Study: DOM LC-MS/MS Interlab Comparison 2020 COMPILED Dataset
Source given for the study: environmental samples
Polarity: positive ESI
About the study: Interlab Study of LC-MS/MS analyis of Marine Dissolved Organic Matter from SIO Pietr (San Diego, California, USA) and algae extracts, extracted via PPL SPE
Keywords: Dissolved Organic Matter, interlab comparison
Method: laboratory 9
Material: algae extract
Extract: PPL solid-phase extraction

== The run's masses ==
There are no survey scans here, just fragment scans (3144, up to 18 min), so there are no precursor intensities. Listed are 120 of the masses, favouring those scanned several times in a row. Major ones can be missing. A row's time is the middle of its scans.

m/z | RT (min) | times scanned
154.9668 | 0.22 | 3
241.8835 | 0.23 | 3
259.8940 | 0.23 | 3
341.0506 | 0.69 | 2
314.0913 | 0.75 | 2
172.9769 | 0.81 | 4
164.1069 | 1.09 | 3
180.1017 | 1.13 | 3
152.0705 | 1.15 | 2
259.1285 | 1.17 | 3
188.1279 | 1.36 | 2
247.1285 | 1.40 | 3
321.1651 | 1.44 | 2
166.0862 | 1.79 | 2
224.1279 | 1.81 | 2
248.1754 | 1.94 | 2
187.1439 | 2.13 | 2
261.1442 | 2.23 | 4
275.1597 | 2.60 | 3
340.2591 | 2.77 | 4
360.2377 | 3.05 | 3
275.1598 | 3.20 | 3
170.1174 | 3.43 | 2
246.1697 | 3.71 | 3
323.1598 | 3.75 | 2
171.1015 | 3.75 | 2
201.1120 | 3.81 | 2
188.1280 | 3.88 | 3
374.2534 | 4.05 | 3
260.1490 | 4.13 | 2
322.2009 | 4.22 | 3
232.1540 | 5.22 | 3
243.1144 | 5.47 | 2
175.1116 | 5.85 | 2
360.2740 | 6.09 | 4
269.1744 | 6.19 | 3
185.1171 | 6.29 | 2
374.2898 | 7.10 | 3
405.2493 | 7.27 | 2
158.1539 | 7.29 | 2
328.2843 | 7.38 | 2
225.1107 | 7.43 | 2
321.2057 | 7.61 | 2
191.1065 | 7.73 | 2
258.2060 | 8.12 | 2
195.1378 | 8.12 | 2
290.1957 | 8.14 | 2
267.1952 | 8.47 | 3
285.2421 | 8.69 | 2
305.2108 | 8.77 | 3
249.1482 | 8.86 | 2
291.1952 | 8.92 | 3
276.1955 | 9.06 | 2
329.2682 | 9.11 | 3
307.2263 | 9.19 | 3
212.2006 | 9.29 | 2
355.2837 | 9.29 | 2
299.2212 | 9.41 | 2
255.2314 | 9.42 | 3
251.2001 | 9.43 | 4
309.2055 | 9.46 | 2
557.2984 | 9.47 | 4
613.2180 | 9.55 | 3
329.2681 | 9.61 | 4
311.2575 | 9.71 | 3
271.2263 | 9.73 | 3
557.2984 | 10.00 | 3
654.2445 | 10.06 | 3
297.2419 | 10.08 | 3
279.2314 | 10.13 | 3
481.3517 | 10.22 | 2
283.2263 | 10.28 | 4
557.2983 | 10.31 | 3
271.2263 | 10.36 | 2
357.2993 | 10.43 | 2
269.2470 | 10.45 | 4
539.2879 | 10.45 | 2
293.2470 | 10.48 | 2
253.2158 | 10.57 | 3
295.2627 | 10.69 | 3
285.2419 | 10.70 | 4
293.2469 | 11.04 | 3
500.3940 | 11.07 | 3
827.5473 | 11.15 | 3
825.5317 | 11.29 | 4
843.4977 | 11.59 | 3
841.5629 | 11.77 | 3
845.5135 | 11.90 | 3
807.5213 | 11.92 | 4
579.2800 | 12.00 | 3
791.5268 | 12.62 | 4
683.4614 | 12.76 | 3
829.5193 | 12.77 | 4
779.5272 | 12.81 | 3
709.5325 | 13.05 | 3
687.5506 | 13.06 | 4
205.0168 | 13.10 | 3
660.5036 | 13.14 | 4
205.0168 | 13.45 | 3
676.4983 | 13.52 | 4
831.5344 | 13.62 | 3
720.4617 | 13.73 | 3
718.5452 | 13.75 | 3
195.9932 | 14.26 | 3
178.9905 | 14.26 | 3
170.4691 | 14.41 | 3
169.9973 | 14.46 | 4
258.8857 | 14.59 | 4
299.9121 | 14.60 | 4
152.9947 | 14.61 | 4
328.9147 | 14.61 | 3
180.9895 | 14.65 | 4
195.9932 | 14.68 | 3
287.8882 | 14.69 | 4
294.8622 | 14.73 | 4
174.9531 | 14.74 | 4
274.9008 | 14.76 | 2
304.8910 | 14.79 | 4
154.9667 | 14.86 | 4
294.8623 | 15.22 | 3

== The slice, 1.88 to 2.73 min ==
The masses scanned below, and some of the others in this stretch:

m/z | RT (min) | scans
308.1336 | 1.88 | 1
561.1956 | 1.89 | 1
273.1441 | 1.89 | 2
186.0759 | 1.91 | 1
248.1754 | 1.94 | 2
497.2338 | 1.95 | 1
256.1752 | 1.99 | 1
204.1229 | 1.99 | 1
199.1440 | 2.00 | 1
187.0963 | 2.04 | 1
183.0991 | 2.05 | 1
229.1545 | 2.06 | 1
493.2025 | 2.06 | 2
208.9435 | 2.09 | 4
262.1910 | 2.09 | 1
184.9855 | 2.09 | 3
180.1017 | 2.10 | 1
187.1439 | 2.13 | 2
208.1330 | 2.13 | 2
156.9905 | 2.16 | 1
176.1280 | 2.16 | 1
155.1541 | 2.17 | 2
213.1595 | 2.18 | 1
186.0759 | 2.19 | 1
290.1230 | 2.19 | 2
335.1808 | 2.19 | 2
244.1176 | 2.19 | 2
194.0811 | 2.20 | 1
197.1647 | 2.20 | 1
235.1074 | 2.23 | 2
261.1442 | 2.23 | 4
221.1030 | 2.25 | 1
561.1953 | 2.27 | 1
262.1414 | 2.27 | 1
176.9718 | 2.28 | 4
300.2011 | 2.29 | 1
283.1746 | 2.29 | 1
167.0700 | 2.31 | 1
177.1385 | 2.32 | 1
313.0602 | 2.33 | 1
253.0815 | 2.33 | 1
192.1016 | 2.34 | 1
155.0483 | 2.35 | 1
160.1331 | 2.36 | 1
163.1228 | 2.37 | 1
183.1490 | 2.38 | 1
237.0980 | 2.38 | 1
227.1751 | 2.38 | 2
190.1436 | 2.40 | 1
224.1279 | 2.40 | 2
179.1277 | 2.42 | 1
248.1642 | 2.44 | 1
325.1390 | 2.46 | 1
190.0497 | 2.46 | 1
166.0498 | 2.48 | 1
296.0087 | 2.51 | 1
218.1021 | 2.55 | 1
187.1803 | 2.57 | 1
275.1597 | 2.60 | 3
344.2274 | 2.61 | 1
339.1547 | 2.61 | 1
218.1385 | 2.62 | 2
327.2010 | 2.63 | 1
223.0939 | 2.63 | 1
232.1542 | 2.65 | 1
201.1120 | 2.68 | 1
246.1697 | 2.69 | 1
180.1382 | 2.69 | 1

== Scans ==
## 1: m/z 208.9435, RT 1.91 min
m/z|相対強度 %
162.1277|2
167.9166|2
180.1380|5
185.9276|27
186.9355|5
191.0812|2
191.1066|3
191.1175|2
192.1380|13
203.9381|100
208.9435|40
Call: Likely inorganic or metal-containing ion.

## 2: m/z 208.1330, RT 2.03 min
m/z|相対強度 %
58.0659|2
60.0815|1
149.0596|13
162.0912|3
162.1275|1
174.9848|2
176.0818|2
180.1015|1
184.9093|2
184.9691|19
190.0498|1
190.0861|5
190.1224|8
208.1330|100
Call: Ion formula C12H18NO2+; adduct and structure open. A better scan would help confirm this.

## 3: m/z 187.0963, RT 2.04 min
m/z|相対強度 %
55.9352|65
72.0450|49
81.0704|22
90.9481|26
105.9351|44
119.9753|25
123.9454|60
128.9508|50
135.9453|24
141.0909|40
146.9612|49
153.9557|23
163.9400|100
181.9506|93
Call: Likely inorganic or metal-containing ion.

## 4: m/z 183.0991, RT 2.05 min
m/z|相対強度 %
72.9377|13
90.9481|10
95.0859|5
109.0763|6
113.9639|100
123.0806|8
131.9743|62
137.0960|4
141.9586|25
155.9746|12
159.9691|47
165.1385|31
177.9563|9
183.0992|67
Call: Best ion formula, uncertain: C6H11N6O+. This spectrum alone may not be enough to confirm it. Much of the strong signal is not assigned to this ion.

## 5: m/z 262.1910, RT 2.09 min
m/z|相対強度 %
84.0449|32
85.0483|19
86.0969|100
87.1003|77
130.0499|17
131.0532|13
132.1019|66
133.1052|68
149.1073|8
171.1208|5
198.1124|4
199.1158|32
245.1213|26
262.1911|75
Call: Small ions: 149.1073 C9H13N2+, 86.0969 C5H12N+, 84.0449 C4H6NO+.

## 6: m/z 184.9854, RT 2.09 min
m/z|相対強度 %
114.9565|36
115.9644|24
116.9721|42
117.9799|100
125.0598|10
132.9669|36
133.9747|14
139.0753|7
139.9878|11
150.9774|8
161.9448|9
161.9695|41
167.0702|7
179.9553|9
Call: Likely inorganic or metal-containing ion.

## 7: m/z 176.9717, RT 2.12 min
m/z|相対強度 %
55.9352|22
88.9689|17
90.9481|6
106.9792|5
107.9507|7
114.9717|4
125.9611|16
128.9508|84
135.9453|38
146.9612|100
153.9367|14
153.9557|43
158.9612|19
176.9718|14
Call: Likely inorganic or metal-containing ion.

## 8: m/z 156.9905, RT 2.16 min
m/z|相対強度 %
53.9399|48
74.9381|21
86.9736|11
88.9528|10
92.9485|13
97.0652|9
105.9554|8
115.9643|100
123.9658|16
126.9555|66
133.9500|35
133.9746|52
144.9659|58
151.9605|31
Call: Likely inorganic or metal-containing ion.

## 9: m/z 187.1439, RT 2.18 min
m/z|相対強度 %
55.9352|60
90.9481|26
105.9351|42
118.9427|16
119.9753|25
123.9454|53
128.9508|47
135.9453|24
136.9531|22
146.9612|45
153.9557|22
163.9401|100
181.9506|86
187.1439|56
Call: Likely inorganic or metal-containing ion.

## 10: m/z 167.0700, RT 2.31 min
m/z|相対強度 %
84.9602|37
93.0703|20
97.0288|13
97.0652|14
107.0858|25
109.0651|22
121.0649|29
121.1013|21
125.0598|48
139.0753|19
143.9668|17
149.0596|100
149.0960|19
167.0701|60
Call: Ion C9H11O3+, likely [M+H]+ of C9H10O3; structure open.
Annotated peaks: 93.0703 = C7H9+ (loss of C2H2O3); 97.0288 = C5H5O2+ (loss of C4H6O); 97.0652 = C6H9O+ (loss of C3H2O2); 109.0651 = C7H9O+ (loss of C2H2O2); 121.0649 = C8H9O+ (loss of CH2O2); 125.0598 = C7H9O2+ (loss of C2H2O); 139.0753 = C8H11O2+ (loss of CO); 149.0596 = C9H9O2+ (loss of H2O); 167.0701 = precursor
Candidates for C9H10O3 [M+H]+, with the chance of each: 3-(4-hydroxyphenyl)propionic acid, O=C(O)CCc1ccc(O)cc1 (0.17); something else (0.83)

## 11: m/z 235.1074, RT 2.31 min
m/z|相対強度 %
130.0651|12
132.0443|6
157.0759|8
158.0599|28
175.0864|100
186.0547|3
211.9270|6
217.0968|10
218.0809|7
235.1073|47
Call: Ion C12H15N2O3+, likely [M+H]+ of C12H14N2O3; structure open.
Annotated peaks: 130.0651 = C9H8N+; 132.0443 = C8H6NO+; 157.0759 = C10H9N2+ (loss of C2H6O3); 158.0599 = C10H8NO+ (loss of C2H7NO2); 175.0864 = C10H11N2O+ (loss of C2H4O2); 217.0968 = C12H13N2O2+ (loss of H2O); 218.0809 = C12H12NO3+ (loss of NH3); 235.1073 = precursor
Candidates for C12H14N2O3 [M+H]+, with the chance of each: COC(=O)C(N)CC1C(=O)Nc2ccccc21 (in silico) (0.15); COC(=O)CC1c2ccccc2NC(=O)C1N (0.05); COC(=O)C1CC2c3ccccc3NOC2N1 (0.05); COC(=O)C1CC2(O)c3ccccc3NC2N1 (0.05); something else (0.70)

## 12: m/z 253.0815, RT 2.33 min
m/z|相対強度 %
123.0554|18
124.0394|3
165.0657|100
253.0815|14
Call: Ion formula C11H13N2O5+; adduct and structure open.
Annotated peaks: 123.0554 = C6H7N2O+; 165.0657 = C8H9N2O2+ (loss of C3H4O3); 253.0815 = precursor

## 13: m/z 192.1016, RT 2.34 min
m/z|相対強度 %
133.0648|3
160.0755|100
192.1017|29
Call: Ion formula C11H14NO2+; adduct and structure open.
Annotated peaks: 160.0755 = C10H10NO+ (loss of CH4O); 192.1017 = precursor

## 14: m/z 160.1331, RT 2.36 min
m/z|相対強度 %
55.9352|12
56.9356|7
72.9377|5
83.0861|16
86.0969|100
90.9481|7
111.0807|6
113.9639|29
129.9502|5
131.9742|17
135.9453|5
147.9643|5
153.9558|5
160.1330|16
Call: Ion formula C8H18NO2+; adduct and structure open.
Annotated peaks: 83.0861 = C6H11+ (loss of C2H7NO2); 86.0969 = C5H12N+ (loss of C3H6O2); 111.0807 = C7H11O+; 160.1330 = precursor

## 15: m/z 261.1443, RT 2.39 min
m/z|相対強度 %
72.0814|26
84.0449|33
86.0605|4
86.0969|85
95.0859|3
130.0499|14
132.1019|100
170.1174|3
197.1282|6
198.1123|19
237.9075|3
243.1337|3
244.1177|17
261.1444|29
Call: C11H20N2O5, seen as [M+H]+. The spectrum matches gamma-Glutamylleucine, CC(C)CC(NC(=O)CCC(N)C(=O)O)C(=O)O (MSI level 2). Isomers are not excluded.
Annotated peaks: 84.0449 = C4H6NO+; 86.0605 = C4H8NO+; 86.0969 = C5H12N+; 130.0499 = C5H8NO3+; 132.1019 = C6H14NO2+; 170.1174 = C9H16NO2+ (loss of C2H5NO3); 198.1123 = C10H16NO3+ (loss of CH5NO2); 243.1337 = C11H19N2O4+ (loss of H2O); 244.1177 = C11H18NO5+ (loss of NH3); 261.1444 = precursor

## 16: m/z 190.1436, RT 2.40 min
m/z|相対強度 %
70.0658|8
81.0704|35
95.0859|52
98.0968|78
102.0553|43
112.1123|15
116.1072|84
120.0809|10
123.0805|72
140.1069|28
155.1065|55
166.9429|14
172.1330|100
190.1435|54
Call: Ion C9H20NO3+, likely [M+H]+ of C9H19NO3; structure open.
Annotated peaks: 70.0658 = C4H8N+; 81.0704 = C6H9+; 95.0859 = C7H11+; 98.0968 = C6H12N+ (loss of C3H8O3); 102.0553 = C4H8NO2+ (loss of C5H12O); 112.1123 = C7H14N+ (loss of C2H6O3); 116.1072 = C6H14NO+ (loss of C3H6O2); 120.0809 = C8H10N+; 123.0805 = C8H11O+; 140.1069 = C8H14NO+; 155.1065 = C9H15O2+ (loss of H2O + NH3); 172.1330 = C9H18NO2+ (loss of H2O); 190.1435 = precursor

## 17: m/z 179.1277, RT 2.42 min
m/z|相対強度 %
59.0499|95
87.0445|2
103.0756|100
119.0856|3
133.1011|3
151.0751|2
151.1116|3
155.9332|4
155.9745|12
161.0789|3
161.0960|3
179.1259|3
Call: Ion C8H19O4+, likely [M+H]+ of C8H18O4; structure open.
Annotated peaks: 59.0499 = C3H7O+; 103.0756 = C5H11O2+ (loss of C3H8O2); 179.1259 = precursor
Candidates for C8H18O4 [M+H]+, with the chance of each: 2-(2-(2-ethoxyethoxy)ethoxy)ethanol, COCCOCCOCCOC (0.14); something else (0.86)

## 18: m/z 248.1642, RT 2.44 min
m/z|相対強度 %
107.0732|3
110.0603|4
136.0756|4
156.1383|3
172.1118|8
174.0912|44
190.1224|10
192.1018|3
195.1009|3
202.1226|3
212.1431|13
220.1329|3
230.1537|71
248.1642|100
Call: Ion C15H22NO2+, likely [M+H]+ of C15H21NO2; structure open.
Annotated peaks: 110.0603 = C6H8NO+; 136.0756 = C8H10NO+; 156.1383 = C9H18NO+ (loss of C6H4O); 172.1118 = C12H14N+ (loss of C3H8O2); 174.0912 = C11H12NO+ (loss of C4H10O); 190.1224 = C12H16NO+ (loss of C3H6O); 192.1018 = C11H14NO2+ (loss of C4H8); 212.1431 = C15H18N+ (loss of 2 H2O); 230.1537 = C15H20NO+ (loss of H2O); 248.1642 = precursor
Candidates for C15H21NO2 [M+H]+, with the chance of each: Cc1cccc(C(=O)C2CC(C)(C)OC2(C)C)n1 (0.05); Cc1ccnc(C(=O)C2CC(C)(C)OC2(C)C)c1 (0.05); something else (0.90)

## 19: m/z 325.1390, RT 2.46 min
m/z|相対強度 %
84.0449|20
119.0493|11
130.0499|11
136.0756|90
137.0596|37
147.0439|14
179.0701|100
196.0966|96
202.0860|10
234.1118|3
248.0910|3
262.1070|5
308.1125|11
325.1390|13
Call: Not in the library, but it fragments like Glutamyltyrosine (NC(CCC(O)=NC(Cc1ccc(O)cc1)C(=O)O)C(=O)O) offset by +14.0157 = +CH2. (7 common, 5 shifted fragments) That gives C15H20N2O6 ([M+H]+). Probably one more CH2 (methylated form or homolog); the site is not known.
Annotated peaks: 84.0449 = C4H6NO+; 119.0493 = C8H7O+; 130.0499 = C5H8NO3+; 136.0756 = C8H10NO+; 137.0596 = C8H9O2+; 147.0439 = C9H7O2+; 179.0701 = C10H11O3+; 196.0966 = C10H14NO3+; 202.0860 = C12H12NO2+; 248.0910 = C13H14NO4+ (loss of C2H7NO2); 262.1070 = C14H16NO4+ (loss of CH5NO2); 308.1125 = C15H18NO6+ (loss of NH3); 325.1390 = precursor

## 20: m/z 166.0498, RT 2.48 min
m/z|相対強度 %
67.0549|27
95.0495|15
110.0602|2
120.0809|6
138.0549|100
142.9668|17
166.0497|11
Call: Ion formula C8H8NO3+; adduct and structure open.
Annotated peaks: 67.0549 = C5H7+ (loss of C3HNO3); 95.0495 = C6H7O+ (loss of C2HNO2); 138.0549 = C7H8NO2+ (loss of CO); 166.0497 = precursor

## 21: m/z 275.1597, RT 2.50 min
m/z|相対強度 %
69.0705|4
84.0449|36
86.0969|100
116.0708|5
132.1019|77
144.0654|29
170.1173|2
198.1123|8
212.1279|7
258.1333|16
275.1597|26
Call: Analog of gamma-Glutamylleucine (CC(C)CC(NC(=O)CCC(N)C(=O)O)C(=O)O); mass difference +14.0157, +CH2. (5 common, 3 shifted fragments) Formula C12H22N2O5, [M+H]+. Reads as one more CH2 (methylated form or homolog).
Annotated peaks: 84.0449 = C4H6NO+; 86.0969 = C5H12N+; 116.0708 = C5H10NO2+; 132.1019 = C6H14NO2+; 144.0654 = C6H10NO3+; 170.1173 = C9H16NO2+; 198.1123 = C10H16NO3+ (loss of C2H7NO2); 212.1279 = C11H18NO3+ (loss of CH5NO2); 258.1333 = C12H20NO5+ (loss of NH3); 275.1597 = precursor

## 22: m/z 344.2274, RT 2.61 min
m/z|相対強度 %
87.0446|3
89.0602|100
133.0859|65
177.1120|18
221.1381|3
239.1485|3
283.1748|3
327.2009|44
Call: Best structure, with high confidence: heptaethylene glycol, OCCOCCOCCOCCOCCOCCOCCO (C14H30O8, [M+NH4]+).
Annotated peaks: 89.0602 = C4H9O2+ (*CCOCCO); 133.0859 = C6H13O3+ (*CCOCCOCCO); 177.1120 = C8H17O4+ (*CCOCCOCCOCCO); 327.2009 = C14H31O8+ (loss of NH3)
Candidates for C14H30O8 [M+NH4]+, with the chance of each: heptaethylene glycol, OCCOCCOCCOCCOCCOCCOCCO (0.96); something else (0.04)

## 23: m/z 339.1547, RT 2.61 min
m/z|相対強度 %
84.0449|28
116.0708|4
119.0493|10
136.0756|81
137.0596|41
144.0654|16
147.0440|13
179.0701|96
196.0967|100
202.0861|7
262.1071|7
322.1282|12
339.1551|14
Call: Ion formula C16H23N2O6+; adduct and structure open.
Annotated peaks: 84.0449 = C4H6NO+; 119.0493 = C8H7O+; 136.0756 = C8H10NO+; 137.0596 = C8H9O2+; 144.0654 = C6H10NO3+; 147.0440 = C9H7O2+; 179.0701 = C10H11O3+; 196.0967 = C10H14NO3+; 202.0861 = C12H12NO2+; 262.1071 = C14H16NO4+ (loss of C2H7NO2); 322.1282 = C16H20NO6+ (loss of NH3); 339.1551 = precursor

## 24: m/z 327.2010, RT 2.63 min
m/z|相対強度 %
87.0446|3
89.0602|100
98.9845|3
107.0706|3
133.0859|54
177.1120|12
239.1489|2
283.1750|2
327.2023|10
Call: Elutes with scan 22, and the two masses fit one molecule, C14H30O8, as [M+NH4]+ there and [M+H]+ here. That would make the ion C14H31O8+.
Annotated peaks: 89.0602 = C4H9O2+; 133.0859 = C6H13O3+; 177.1120 = C8H17O4+; 327.2023 = precursor

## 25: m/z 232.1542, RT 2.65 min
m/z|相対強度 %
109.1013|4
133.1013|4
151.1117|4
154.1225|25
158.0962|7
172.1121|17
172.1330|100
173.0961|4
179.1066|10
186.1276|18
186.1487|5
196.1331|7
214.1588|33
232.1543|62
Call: Ion formula C11H22NO4+; adduct and structure open.
Annotated peaks: 133.1013 = C10H13+; 151.1117 = C10H15O+; 154.1225 = C9H16NO+ (loss of C2H6O3); 172.1330 = C9H18NO2+ (loss of C2H4O2); 179.1066 = C11H15O2+ (loss of 2 H2O + NH3); 186.1487 = C10H20NO2+ (loss of CH2O2); 196.1331 = C11H18NO2+ (loss of 2 H2O); 232.1543 = precursor

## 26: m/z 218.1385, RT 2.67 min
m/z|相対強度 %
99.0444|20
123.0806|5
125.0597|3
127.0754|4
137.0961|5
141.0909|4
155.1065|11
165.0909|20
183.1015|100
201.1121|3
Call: Ion formula C10H20NO4+; adduct and structure open.
Annotated peaks: 99.0444 = C5H7O2+; 123.0806 = C8H11O+; 127.0754 = C7H11O2+ (loss of C3H9NO2); 137.0961 = C9H13O+; 155.1065 = C9H15O2+ (loss of CH5NO2); 165.0909 = C10H13O2+ (loss of 2 H2O + NH3); 183.1015 = C10H15O3+ (loss of H2O + NH3)

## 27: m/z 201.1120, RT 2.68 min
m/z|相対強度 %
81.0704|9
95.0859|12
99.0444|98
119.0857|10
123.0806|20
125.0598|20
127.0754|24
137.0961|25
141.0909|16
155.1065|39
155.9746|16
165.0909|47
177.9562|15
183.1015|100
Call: Ion formula C10H17O4+; adduct and structure open.
Annotated peaks: 81.0704 = C6H9+; 95.0859 = C7H11+; 99.0444 = C5H7O2+; 119.0857 = C9H11+; 123.0806 = C8H11O+ (loss of C2H6O3); 125.0598 = C7H9O2+ (loss of C3H8O2); 127.0754 = C7H11O2+ (loss of C3H6O2); 137.0961 = C9H13O+ (loss of CH2O2 + H2O); 141.0909 = C8H13O2+ (loss of C2H4O2); 155.1065 = C9H15O2+ (loss of CH2O2); 165.0909 = C10H13O2+ (loss of 2 H2O); 183.1015 = C10H15O3+ (loss of H2O)

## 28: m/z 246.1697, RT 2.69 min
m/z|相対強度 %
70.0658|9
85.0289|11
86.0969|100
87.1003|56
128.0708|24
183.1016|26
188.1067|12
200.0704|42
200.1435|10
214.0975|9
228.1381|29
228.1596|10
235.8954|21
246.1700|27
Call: Ion formula C12H24NO4+; adduct and structure open.
Annotated peaks: 70.0658 = C4H8N+; 85.0289 = C4H5O2+; 86.0969 = C5H12N+; 128.0708 = C6H10NO2+; 183.1016 = C10H15O3+; 228.1596 = C12H22NO3+ (loss of H2O); 246.1700 = precursor

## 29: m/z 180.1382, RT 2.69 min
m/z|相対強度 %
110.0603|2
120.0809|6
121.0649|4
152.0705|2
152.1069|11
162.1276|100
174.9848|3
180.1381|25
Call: Ion formula C11H18NO+; adduct and structure open.
Annotated peaks: 120.0809 = C8H10N+ (loss of C3H8O); 152.1069 = C9H14NO+ (loss of C2H4); 162.1276 = C11H16N+ (loss of H2O); 180.1381 = precursor

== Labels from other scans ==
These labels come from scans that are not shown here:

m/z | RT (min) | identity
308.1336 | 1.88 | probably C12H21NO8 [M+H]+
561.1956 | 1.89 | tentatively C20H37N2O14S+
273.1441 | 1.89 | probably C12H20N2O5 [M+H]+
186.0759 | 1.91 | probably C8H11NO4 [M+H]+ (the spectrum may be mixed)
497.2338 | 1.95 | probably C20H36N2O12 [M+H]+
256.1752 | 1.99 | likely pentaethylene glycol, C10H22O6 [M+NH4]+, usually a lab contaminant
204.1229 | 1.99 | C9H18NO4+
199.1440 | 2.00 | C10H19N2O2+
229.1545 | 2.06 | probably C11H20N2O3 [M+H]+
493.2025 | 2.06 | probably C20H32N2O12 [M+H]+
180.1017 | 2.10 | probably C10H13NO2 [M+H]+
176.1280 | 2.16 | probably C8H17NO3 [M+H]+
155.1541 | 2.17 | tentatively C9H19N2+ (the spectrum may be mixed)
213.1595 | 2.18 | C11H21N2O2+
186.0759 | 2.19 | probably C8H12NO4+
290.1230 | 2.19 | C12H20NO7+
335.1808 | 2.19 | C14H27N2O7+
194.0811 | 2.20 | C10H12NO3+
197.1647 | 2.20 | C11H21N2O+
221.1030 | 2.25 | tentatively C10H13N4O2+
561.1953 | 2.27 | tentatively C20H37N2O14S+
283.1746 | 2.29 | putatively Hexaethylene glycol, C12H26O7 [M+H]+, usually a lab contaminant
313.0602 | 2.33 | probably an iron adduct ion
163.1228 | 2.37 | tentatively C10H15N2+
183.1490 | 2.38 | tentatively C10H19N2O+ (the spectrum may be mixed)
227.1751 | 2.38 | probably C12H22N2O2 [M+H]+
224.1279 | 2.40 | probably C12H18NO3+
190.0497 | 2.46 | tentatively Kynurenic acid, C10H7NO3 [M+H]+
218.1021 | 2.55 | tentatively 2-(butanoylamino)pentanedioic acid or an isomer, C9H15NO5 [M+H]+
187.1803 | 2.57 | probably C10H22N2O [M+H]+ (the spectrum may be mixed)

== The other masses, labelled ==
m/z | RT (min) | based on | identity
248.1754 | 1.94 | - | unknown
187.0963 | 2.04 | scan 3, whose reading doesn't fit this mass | unknown
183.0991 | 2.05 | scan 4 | tentatively C6H11N6O+ (the spectrum may be mixed)
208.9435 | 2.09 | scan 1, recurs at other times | probably an inorganic or metal-containing ion (perhaps background, or a peak's tail)
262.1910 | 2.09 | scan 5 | unknown
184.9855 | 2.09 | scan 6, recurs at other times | probably an inorganic or metal-containing ion (perhaps background, or a peak's tail)
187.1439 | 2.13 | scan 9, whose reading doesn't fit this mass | unknown
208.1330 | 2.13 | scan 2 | probably C12H18NO2+
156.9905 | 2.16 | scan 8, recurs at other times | probably an inorganic or metal-containing ion (perhaps background, or a peak's tail)
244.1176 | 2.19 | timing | probably [M+H-NH3]+ of the molecule that gives 261.1442 (putatively gamma-Glutamylleucine or an isomer)
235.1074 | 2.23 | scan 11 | probably C12H14N2O3 [M+H]+
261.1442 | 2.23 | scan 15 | putatively gamma-Glutamylleucine or an isomer, C11H20N2O5 [M+H]+
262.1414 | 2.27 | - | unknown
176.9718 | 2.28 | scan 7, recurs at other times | probably an inorganic or metal-containing ion (perhaps background, or a peak's tail)
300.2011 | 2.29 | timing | probably [M+NH4]+ of the molecule that gives 283.1746 (putatively Hexaethylene glycol), usually a lab contaminant
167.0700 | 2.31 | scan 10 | probably C9H10O3 [M+H]+
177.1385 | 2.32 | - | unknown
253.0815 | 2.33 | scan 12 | C11H13N2O5+
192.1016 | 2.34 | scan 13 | C11H14NO2+
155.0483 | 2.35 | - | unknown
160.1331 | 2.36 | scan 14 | C8H18NO2+
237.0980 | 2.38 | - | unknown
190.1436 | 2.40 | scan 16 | probably C9H19NO3 [M+H]+
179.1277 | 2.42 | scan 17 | probably C8H18O4 [M+H]+
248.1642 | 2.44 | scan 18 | probably C15H21NO2 [M+H]+
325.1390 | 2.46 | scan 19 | probably C15H20N2O6 [M+H]+
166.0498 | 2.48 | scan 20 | C8H8NO3+
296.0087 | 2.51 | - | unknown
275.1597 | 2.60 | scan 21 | probably C12H22N2O5 [M+H]+
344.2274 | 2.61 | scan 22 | heptaethylene glycol, C14H30O8 [M+NH4]+, usually a lab contaminant
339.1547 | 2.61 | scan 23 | C16H23N2O6+
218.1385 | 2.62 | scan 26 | C10H20NO4+
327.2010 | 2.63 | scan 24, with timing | probably [M+H]+ of the molecule that gives 344.2274 (heptaethylene glycol), usually a lab contaminant
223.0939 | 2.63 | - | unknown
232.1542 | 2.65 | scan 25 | C11H22NO4+
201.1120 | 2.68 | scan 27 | C10H17O4+
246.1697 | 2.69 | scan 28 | C12H24NO4+
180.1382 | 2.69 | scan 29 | C11H18NO+

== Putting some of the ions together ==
- At 2.23 min, 2 masses probably come from one molecule, putatively gamma-Glutamylleucine or an isomer (C11H20N2O5): 261.1442 [M+H]+ and 244.1176 [M+H-NH3]+.
- At 2.29 min, 2 masses probably come from one molecule, putatively Hexaethylene glycol (C12H26O7), usually a lab contaminant: 283.1746 [M+H]+ and 300.2011 [M+NH4]+.
- At 2.61 min, 2 masses probably come from one molecule, heptaethylene glycol (C14H30O8), usually a lab contaminant: 344.2274 [M+NH4]+ and 327.2010 [M+H]+.